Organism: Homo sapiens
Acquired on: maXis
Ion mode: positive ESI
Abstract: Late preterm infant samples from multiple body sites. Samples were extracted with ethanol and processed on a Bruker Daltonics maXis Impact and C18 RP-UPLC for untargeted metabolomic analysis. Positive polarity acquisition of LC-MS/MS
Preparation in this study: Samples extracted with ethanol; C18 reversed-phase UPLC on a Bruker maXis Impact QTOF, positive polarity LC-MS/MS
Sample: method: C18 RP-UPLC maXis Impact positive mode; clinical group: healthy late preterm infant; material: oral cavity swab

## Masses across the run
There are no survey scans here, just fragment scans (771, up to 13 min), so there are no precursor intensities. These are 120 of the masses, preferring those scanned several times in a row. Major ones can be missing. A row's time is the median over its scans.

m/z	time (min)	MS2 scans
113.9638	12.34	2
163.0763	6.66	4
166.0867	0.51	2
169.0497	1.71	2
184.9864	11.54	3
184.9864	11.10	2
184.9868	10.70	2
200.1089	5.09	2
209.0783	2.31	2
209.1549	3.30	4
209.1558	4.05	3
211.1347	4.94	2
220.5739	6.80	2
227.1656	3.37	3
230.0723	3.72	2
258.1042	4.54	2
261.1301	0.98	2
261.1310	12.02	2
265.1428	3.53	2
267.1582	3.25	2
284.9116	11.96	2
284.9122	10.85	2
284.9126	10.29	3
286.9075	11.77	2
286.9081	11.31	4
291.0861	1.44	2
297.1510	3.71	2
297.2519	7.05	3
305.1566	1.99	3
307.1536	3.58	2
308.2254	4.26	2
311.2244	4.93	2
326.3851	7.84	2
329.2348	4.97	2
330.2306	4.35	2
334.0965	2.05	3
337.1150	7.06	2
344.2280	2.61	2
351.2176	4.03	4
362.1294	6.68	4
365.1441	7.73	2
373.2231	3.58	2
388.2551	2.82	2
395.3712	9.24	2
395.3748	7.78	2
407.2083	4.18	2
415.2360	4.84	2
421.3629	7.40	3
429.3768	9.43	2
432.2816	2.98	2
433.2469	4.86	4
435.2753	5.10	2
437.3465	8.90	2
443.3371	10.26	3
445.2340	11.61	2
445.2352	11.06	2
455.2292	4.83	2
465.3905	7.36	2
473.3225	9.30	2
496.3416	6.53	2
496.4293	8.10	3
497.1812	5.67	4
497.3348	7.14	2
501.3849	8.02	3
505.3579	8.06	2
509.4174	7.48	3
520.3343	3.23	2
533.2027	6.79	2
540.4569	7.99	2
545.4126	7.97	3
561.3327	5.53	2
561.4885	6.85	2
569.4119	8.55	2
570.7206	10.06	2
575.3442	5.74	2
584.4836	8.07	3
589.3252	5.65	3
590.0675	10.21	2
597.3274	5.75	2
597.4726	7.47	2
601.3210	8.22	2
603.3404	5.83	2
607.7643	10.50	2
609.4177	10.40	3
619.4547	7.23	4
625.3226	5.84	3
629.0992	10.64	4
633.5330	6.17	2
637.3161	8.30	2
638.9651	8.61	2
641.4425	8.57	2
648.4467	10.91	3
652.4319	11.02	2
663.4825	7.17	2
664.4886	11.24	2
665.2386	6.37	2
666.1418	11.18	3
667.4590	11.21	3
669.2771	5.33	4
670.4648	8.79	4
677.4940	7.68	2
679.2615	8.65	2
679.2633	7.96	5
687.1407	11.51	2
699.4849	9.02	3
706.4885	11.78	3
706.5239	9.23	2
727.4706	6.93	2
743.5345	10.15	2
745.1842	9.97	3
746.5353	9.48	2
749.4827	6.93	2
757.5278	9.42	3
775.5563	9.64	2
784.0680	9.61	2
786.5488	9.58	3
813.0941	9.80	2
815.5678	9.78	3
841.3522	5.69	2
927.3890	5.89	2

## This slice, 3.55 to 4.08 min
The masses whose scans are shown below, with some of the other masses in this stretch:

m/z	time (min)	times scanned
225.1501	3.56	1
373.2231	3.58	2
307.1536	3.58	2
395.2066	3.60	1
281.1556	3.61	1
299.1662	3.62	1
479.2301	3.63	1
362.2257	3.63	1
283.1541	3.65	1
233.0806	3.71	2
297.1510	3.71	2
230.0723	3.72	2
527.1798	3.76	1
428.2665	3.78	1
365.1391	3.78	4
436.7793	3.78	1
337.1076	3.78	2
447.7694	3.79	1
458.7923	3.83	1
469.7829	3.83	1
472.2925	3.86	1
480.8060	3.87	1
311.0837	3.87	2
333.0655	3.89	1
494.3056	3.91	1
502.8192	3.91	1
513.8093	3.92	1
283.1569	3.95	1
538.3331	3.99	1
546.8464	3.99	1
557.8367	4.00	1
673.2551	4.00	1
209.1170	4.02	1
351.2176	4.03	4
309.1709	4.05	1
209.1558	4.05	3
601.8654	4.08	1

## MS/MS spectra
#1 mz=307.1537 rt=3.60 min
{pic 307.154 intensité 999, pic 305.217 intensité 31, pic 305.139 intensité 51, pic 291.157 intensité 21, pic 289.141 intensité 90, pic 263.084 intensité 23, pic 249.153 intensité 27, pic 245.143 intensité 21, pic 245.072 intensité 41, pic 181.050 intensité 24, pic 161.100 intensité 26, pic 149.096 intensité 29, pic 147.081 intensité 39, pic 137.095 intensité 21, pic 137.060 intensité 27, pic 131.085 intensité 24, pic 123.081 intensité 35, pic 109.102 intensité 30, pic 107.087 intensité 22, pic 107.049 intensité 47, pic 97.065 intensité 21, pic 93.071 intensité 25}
Likely formula C15H24O5 ([M+Na]+, ion C15H24NaO5+). This scan alone may not settle the call. Confidence 0.83.
Peak assignments: 307.154: C15H24NaO5+ precursor; 289.141: C15H22NaO4+ loss of H2O; 181.050: C9H9O4+; 147.081: C10H11O+; 137.060: C8H9O2+ loss of C7H15NaO3; 123.081: C8H11O+ loss of C7H13NaO4; 109.102: C8H13+ loss of C7H11NaO5; 107.087: C8H11+; 97.065: C6H9O+; 93.071: C7H9+

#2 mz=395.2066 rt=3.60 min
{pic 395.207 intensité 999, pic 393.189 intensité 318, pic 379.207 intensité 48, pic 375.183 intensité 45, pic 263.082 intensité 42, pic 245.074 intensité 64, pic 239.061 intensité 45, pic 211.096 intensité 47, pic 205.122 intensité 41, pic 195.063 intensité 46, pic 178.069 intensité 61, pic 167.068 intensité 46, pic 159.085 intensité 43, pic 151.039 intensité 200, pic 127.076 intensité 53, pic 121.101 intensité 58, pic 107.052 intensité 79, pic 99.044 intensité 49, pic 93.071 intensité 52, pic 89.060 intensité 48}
Ion formula C19H32NaO7+; adduct and structure open. Another ion of the same compound would help confirm this.

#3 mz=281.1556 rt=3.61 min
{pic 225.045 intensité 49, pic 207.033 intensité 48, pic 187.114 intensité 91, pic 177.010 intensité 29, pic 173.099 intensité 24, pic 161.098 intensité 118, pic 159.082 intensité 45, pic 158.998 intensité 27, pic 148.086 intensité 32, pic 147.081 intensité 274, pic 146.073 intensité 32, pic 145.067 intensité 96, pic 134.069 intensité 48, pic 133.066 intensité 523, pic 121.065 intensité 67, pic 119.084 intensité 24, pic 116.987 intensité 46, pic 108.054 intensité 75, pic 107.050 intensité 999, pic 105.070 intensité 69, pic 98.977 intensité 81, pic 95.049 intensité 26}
Best ion formula, uncertain: C19H21O2+. Confidence 0.70.
Peak assignments: 187.114: C13H15O+ loss of C6H6O; 161.098: C11H13O+ loss of C8H8O; 159.082: C11H11O+ loss of C8H10O; 147.081: C10H11O+ loss of C9H10O; 145.067: C10H9O+ loss of C9H12O; 133.066: C9H9O+ loss of C10H12O; 121.065: C8H9O+ loss of C11H12O; 107.050: C7H7O+ loss of C12H14O; 105.070: C8H9+ loss of C11H12O2

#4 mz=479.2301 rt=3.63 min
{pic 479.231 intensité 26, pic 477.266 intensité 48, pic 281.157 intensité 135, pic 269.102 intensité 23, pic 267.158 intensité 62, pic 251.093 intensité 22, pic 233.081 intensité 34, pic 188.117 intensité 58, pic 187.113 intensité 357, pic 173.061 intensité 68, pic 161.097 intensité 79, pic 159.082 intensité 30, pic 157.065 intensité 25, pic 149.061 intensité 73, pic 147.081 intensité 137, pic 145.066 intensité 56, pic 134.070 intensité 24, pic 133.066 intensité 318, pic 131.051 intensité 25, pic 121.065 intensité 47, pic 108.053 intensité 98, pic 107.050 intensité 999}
[M+H]+ of C25H34O9; a weak lead is OCC1OC(OC(CCc2ccc(O)cc2)CC(O)CCc2ccc(O)cc2)C(O)C(O)C1O or something close to it. Confidence 0.59.
Peak assignments: 479.231: C25H35O9+ precursor; 267.158: C15H23O4+; 187.113: C13H15O+; 173.061: C11H9O2+; 161.097: C11H13O+; 149.061: C9H9O2+; 147.081: C10H11O+; 145.066: C10H9O+; 133.066: C9H9O+; 121.065: C8H9O+; 107.050: C7H7O+

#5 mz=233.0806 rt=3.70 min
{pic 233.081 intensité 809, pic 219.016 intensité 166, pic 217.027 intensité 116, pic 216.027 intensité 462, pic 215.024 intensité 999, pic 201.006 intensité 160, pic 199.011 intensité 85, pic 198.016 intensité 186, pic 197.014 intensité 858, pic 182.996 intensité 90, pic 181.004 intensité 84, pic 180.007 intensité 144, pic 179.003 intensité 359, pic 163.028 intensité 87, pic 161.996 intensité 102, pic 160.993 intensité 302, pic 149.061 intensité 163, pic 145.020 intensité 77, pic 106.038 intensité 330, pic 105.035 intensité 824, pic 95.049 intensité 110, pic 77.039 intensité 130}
Ion formula C11H14NaO4+; adduct and structure open. Another ion of the same compound would help confirm this. Much of the strong signal is not assigned to this ion.

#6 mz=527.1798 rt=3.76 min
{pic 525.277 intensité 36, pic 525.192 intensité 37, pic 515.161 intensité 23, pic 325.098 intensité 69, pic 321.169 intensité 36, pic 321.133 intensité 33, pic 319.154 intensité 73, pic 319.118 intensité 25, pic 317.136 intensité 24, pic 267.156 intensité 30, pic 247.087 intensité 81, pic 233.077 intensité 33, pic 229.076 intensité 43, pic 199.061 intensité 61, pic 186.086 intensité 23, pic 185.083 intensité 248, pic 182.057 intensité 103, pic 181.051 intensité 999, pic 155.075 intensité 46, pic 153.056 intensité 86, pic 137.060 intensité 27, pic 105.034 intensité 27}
[M+H]+ of C24H30O13; a weak lead is COc1cc(C(=O)OCC2OC(Oc3cc(OC)c(OC)c(OC)c3)C(O)C(O)C2O)cc(OC)c1O or something close to it. Confidence 0.52. Class: Tannins.
Candidates for C24H30O13 [M+H]+, with the chance of each: COc1cc(C(=O)OCC2OC(Oc3cc(OC)c(OC)c(OC)c3)C(O)C(O)C2O)cc(OC)c1O: 12%; COc1cc(OC)c(OC2OC(COC(=O)c3cc(OC)c(O)c(OC)c3)C(O)C(O)C2O)c(OC)c1 (in silico): 4%; something else: 84%
Peak assignments: 319.154: C18H23O5+; 199.061: C9H11O5+; 185.083: C9H13O4+; 181.051: C9H9O4+; 153.056: C8H9O3+

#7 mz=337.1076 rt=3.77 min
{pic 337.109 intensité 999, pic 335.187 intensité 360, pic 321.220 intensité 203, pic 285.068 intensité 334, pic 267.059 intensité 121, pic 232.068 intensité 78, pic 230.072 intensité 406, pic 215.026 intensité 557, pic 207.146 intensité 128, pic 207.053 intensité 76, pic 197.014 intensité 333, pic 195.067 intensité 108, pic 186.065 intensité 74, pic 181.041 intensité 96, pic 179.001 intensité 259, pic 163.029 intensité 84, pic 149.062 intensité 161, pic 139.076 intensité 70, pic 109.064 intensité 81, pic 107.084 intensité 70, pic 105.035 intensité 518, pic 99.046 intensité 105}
Best ion formula, uncertain: C18H18NaO5+. This scan alone may not settle the call.

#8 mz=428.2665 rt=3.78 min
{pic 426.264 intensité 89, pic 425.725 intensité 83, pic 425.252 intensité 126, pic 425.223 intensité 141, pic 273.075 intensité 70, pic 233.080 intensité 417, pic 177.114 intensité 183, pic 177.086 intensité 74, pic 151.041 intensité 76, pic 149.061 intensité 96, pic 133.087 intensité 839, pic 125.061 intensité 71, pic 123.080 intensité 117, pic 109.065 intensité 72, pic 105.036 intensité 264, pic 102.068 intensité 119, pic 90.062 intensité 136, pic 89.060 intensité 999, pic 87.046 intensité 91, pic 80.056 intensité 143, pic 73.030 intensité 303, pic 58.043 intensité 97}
Low-mass fragments fit 89.060 C4H9O2+, 73.030 C3H5O2+. Commonly read as 89.060 (polyethylene glycol unit), though other structures fit. Formula: undetermined. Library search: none.

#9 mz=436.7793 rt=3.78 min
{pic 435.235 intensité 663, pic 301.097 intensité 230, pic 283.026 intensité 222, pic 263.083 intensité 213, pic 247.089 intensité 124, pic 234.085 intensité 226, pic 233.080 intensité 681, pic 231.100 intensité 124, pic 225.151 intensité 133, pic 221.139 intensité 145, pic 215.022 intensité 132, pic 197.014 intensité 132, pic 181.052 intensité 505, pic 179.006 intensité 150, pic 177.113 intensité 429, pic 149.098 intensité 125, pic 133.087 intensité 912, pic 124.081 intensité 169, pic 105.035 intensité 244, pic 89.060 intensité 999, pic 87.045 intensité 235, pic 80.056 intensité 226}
Low-mass fragments fit 89.060 C4H9O2+, 87.045 C4H7O2+. Commonly read as 89.060 (polyethylene glycol unit), though other structures fit. Formula: undetermined. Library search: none.

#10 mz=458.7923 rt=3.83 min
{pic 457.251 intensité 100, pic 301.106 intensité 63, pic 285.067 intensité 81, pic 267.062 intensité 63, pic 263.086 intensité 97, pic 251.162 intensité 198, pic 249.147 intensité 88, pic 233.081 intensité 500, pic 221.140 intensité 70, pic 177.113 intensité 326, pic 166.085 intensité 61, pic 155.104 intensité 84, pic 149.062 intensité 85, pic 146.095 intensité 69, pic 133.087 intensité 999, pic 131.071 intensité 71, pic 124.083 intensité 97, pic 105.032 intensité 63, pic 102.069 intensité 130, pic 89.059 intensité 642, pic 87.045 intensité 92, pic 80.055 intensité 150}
Low-mass fragments fit 89.059 C4H9O2+, 87.045 C4H7O2+. Commonly read as 89.059 (polyethylene glycol unit), though other structures fit. Formula: undetermined. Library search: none.

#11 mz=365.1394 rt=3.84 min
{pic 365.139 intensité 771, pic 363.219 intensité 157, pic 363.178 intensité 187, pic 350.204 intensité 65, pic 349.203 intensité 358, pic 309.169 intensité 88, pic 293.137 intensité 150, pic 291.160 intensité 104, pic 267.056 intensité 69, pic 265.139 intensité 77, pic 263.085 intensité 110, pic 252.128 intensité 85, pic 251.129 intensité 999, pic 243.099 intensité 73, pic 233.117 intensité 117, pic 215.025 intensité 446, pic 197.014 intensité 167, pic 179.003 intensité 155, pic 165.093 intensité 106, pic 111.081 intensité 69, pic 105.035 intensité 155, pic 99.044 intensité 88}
Best ion formula, uncertain: C20H22NaO5+. This scan alone may not settle the call.

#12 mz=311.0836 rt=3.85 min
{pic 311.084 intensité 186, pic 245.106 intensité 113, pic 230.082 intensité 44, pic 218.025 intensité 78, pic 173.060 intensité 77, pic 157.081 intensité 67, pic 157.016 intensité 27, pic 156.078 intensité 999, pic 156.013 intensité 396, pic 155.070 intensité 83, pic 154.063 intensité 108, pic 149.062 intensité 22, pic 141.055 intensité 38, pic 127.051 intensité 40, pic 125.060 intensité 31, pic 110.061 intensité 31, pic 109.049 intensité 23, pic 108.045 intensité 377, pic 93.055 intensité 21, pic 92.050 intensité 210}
[M+H]+ of C12H14N4O4S; best candidate, uncertain: Sulfadimethoxine, COc1cc(NS(=O)(=O)c2ccc(N)cc2)nc(OC)n1. Confidence 0.64. Class: Benzene and substituted derivatives. This scan alone may not settle the call.
Candidates for C12H14N4O4S [M+H]+, with the chance of each: Sulfadimethoxine, COc1cc(NS(=O)(=O)c2ccc(N)cc2)nc(OC)n1: 64%; sulphamoprine, COc1cc(OC)nc(NS(=O)(=O)c2ccc(N)cc2)n1: 8%; Sulfadoxine, COc1ncnc(NS(=O)(=O)c2ccc(N)cc2)c1OC: 4%; something else: 24%
Peak assignments: 311.084: C12H15N4O4S+ precursor; 245.106: C12H13N4O2+ loss of H2O2S; 218.025: C6H8N3O4S+ loss of C6H7N; 156.078: C6H10N3O2+ loss of C6H5NO2S; 156.013: C6H6NO2S+ loss of C6H9N3O2; 155.070: C8H11O3+ loss of C4H4N4OS; 154.063: C6H8N3O2+ loss of C6H7NO2S; 108.045: C6H6NO+; 92.050: C6H6N+

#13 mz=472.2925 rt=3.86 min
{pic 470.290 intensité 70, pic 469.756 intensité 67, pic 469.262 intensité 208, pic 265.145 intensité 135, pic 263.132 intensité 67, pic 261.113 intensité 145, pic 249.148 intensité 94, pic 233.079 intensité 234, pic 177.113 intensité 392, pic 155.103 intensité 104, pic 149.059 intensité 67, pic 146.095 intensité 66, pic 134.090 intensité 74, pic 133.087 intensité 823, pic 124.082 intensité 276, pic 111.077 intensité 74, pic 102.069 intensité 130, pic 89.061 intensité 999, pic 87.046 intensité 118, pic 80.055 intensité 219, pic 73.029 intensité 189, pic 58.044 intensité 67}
Best ion formula, uncertain: C24H42NO8+. This scan alone may not settle the call. Confidence 0.76.
Peak assignments: 265.145: C15H21O4+; 249.148: C15H21O3+; 233.079: C13H13O4+; 177.113: C8H17O4+; 149.059: C9H9O2+; 146.095: C10H12N+; 133.087: C6H13O3+; 89.061: C4H9O2+; 87.046: C4H7O2+; 73.029: C3H5O2+

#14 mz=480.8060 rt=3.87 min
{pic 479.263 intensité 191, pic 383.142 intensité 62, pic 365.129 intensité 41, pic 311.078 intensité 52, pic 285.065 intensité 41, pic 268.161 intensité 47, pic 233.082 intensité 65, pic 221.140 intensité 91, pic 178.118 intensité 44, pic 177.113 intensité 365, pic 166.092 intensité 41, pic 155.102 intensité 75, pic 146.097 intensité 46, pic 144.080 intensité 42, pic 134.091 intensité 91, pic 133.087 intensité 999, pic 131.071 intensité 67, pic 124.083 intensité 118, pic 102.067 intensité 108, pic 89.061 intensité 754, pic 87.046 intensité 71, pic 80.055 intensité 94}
Low-mass fragments fit 89.061 C4H9O2+, 87.046 C4H7O2+. Commonly read as 89.061 (polyethylene glycol unit), though other structures fit. Formula: undetermined. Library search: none.

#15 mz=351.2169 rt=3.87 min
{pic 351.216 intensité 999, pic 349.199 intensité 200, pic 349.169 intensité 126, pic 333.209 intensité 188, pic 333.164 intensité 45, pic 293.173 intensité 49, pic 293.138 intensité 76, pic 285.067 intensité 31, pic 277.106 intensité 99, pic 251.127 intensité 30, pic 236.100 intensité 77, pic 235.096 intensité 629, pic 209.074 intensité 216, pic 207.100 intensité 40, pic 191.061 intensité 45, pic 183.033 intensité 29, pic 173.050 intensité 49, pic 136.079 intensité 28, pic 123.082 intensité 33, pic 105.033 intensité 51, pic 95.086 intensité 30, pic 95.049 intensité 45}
Best ion formula, uncertain: C20H31O5+. Confidence 0.88.
Peak assignments: 351.216: C20H31O5+ precursor; 333.209: C20H29O4+ loss of H2O; 293.173: C17H25O4+ loss of C3H6O; 293.138: C16H21O5+ loss of C4H10; 251.127: C14H19O4+ loss of C6H12O; 235.096: C13H15O4+ loss of C7H16O; 207.100: C12H15O3+ loss of C8H16O2; 123.082: C8H11O+; 105.033: C7H5O+; 95.086: C7H11+; 95.049: C6H7O+

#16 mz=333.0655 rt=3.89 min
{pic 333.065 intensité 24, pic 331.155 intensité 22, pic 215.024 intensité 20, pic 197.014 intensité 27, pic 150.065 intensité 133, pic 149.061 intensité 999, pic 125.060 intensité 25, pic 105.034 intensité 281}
Comes out with scan 12, and together they fit one molecule, C12H14N4O4S, as [M+H]+ there and [M+Na]+ here. [M+Na]+ of C12H14N4O4S; best candidate, uncertain: Sulfadimethoxine, COc1cc(NS(=O)(=O)c2ccc(N)cc2)nc(OC)n1. Confidence 0.69. Class: Benzene and substituted derivatives. Another ion of the same compound would help confirm this.
Peak assignments: 333.065: C12H14N4NaO4S+ precursor; 149.061: C9H9O2+ loss of C3H5N4NaO2S; 105.034: C7H5O+

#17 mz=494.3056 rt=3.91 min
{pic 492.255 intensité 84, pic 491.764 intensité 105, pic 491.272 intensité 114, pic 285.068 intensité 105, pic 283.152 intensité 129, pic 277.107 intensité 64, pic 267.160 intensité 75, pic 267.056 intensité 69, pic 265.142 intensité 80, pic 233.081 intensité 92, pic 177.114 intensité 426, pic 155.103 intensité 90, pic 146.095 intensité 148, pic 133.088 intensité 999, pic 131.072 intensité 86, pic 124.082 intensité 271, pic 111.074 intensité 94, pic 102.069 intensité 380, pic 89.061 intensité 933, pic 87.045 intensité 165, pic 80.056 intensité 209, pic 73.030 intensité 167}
Low-mass fragments fit 89.061 C4H9O2+, 87.045 C4H7O2+, 73.030 C3H5O2+. Commonly read as 89.061 (polyethylene glycol unit), though other structures fit. Formula: undetermined. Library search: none.

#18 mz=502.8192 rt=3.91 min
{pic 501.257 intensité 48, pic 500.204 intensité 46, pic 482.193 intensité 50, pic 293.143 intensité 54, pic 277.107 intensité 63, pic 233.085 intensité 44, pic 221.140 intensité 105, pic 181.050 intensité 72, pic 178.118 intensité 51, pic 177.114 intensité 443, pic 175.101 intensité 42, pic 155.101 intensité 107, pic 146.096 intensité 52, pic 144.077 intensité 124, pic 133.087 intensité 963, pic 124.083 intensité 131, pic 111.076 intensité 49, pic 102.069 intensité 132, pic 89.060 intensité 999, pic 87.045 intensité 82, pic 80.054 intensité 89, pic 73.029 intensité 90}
Low-mass fragments fit 89.060 C4H9O2+, 87.045 C4H7O2+, 73.029 C3H5O2+. Commonly read as 89.060 (polyethylene glycol unit), though other structures fit. Formula: undetermined. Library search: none.

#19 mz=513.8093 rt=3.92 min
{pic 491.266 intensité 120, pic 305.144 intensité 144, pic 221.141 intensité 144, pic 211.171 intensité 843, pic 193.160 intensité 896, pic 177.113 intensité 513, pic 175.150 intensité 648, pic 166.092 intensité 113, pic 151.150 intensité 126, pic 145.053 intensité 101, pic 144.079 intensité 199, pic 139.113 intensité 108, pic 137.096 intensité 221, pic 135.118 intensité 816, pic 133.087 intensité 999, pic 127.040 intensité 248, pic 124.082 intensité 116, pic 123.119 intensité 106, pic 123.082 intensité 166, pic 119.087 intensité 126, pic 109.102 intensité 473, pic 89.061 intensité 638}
Low-mass fragments fit 151.150 C11H19+, 135.118 C10H15+, 123.119 C9H15+, 89.061 C4H9O2+. Commonly read as 89.061 (polyethylene glycol unit), though other structures fit. Formula: undetermined. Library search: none.

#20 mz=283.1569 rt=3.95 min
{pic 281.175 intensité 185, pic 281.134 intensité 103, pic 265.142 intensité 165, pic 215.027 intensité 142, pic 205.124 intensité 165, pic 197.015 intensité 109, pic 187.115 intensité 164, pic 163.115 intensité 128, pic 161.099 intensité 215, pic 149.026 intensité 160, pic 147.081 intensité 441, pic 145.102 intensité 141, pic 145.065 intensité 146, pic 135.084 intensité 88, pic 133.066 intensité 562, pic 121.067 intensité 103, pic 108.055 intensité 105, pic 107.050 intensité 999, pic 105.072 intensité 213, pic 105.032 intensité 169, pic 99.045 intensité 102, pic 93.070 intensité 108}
Best ion formula, uncertain: C15H23O5+. This scan alone may not settle the call. Confidence 0.82.
Peak assignments: 265.142: C15H21O4+ loss of H2O; 205.124: C13H17O2+ loss of C2H6O3; 147.081: C10H11O+ loss of C5H12O4; 145.102: C11H13+ loss of C4H10O5; 145.065: C10H9O+; 133.066: C9H9O+ loss of C6H14O4; 121.067: C8H9O+ loss of C7H14O4; 107.050: C7H7O+ loss of C8H16O4; 105.032: C7H5O+ loss of C8H18O4; 99.045: C5H7O2+ loss of C10H16O3; 93.070: C7H9+ loss of C8H14O5

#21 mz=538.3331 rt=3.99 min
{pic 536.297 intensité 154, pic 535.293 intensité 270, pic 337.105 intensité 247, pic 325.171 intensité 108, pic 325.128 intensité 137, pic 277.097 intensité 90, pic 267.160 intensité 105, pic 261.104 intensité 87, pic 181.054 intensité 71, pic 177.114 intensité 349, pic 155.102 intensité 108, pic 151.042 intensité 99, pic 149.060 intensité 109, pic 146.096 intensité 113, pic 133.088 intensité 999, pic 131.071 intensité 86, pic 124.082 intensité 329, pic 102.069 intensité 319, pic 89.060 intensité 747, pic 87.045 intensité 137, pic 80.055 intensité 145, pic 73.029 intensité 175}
Low-mass fragments fit 89.060 C4H9O2+, 87.045 C4H7O2+, 73.029 C3H5O2+. Commonly read as 89.060 (polyethylene glycol unit), though other structures fit. Formula: undetermined. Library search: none.

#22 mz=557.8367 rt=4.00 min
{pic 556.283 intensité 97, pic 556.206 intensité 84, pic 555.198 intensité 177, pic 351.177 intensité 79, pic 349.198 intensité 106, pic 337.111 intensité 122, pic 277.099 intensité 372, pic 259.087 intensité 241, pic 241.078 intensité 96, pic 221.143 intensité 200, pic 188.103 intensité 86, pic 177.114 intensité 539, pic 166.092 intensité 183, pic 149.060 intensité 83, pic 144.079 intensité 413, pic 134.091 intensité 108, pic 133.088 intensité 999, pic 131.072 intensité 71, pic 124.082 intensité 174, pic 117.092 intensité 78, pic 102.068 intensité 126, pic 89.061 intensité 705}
Low-mass fragments fit 89.061 C4H9O2+. Commonly read as 89.061 (polyethylene glycol unit), though other structures fit. Formula: undetermined. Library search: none.

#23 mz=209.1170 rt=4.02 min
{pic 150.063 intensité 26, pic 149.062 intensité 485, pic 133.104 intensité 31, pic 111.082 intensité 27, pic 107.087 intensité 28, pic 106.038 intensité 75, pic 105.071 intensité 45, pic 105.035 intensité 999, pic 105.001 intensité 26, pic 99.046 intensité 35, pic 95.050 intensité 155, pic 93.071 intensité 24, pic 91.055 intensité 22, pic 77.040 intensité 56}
Likely formula C12H16O3 ([M+H]+, ion C12H17O3+). Confidence 0.93. Class: Benzene and substituted derivatives. This scan alone may not settle the call.
Candidates for C12H16O3 [M+H]+, with the chance of each: 2-propoxyethyl benzoate, CCCOCCOC(=O)c1ccccc1: 30%; 2-propan-2-yloxyethyl benzoate, CC(C)OCCOC(=O)c1ccccc1: 8%; something else: 62%
Peak assignments: 105.071: C8H9+ loss of C4H8O3; 105.035: C7H5O+ loss of C5H12O2; 95.050: C6H7O+ loss of C6H10O2; 77.040: C6H5+ loss of C6H12O3

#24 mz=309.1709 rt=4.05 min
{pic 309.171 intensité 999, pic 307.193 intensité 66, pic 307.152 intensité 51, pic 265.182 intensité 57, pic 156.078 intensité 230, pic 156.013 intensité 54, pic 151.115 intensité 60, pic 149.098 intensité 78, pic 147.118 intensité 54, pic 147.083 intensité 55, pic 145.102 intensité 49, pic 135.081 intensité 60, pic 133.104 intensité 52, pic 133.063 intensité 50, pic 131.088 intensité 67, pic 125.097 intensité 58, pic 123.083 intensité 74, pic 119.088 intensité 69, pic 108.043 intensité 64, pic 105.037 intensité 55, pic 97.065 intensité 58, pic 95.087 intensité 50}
Best ion formula, uncertain: C17H25O5+. Confidence 0.83.
Peak assignments: 309.171: C17H25O5+ precursor; 265.182: C16H25O3+ loss of CO2; 149.098: C10H13O+ loss of C7H12O4; 147.118: C11H15+ loss of C6H10O5; 147.083: C10H11O+ loss of C7H14O4; 145.102: C11H13+ loss of C6H12O5; 135.081: C9H11O+ loss of C8H14O4; 125.097: C8H13O+ loss of C9H12O4; 97.065: C6H9O+; 95.087: C7H11+

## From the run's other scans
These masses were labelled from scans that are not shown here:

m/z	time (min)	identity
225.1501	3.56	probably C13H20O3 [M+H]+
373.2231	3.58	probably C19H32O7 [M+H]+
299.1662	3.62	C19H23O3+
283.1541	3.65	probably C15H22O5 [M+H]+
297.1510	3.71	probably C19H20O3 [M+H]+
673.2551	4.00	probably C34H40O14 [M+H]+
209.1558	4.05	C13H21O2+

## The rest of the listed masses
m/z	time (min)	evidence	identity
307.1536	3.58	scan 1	probably C15H24O5 [M+Na]+
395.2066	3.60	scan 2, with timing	probably [M+Na]+ of the molecule that gives 373.2231 (C19H32O7)
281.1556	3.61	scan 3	tentatively C19H21O2+
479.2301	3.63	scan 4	tentatively OCC1OC(OC(CCc2ccc(O)cc2)CC(O)CCc2ccc(O)cc2)C(O)C(O)C1O or an isomer, C25H34O9 [M+H]+
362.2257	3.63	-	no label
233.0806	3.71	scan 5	probably C11H14NaO4+ (the spectrum may be mixed)
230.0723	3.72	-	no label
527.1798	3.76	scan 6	tentatively COc1cc(C(=O)OCC2OC(Oc3cc(OC)c(OC)c(OC)c3)C(O)C(O)C2O)cc(OC)c1O or an isomer, C24H30O13 [M+H]+
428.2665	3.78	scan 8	no label
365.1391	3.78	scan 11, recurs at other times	tentatively C20H22NaO5+ (perhaps background, or a peak's tail)
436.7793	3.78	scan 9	no label
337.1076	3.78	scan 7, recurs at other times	tentatively C18H18NaO5+ (perhaps background, or a peak's tail)
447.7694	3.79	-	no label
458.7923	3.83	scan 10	no label
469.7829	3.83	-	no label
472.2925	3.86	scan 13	tentatively C24H42NO8+
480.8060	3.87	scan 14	no label
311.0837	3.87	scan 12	tentatively Sulfadimethoxine, C12H14N4O4S [M+H]+, often an added standard
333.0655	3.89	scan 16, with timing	probably [M+Na]+ of the molecule that gives 311.0837 (tentatively Sulfadimethoxine), often an added standard
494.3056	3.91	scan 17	no label
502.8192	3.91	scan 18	no label
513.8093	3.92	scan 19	no label
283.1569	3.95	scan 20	tentatively C15H23O5+
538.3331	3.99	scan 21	no label
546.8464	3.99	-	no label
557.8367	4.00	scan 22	no label
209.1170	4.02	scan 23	probably C12H16O3 [M+H]+
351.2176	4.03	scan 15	tentatively C20H31O5+
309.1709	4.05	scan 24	tentatively C17H25O5+
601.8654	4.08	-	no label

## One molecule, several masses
- At 3.58 min, 2 masses probably come from one molecule, C19H32O7: 373.2231 [M+H]+ and 395.2066 [M+Na]+.
- At 3.87 min, 2 masses probably come from one molecule, tentatively Sulfadimethoxine (C12H14N4O4S), often an added standard: 311.0837 [M+H]+ and 333.0655 [M+Na]+.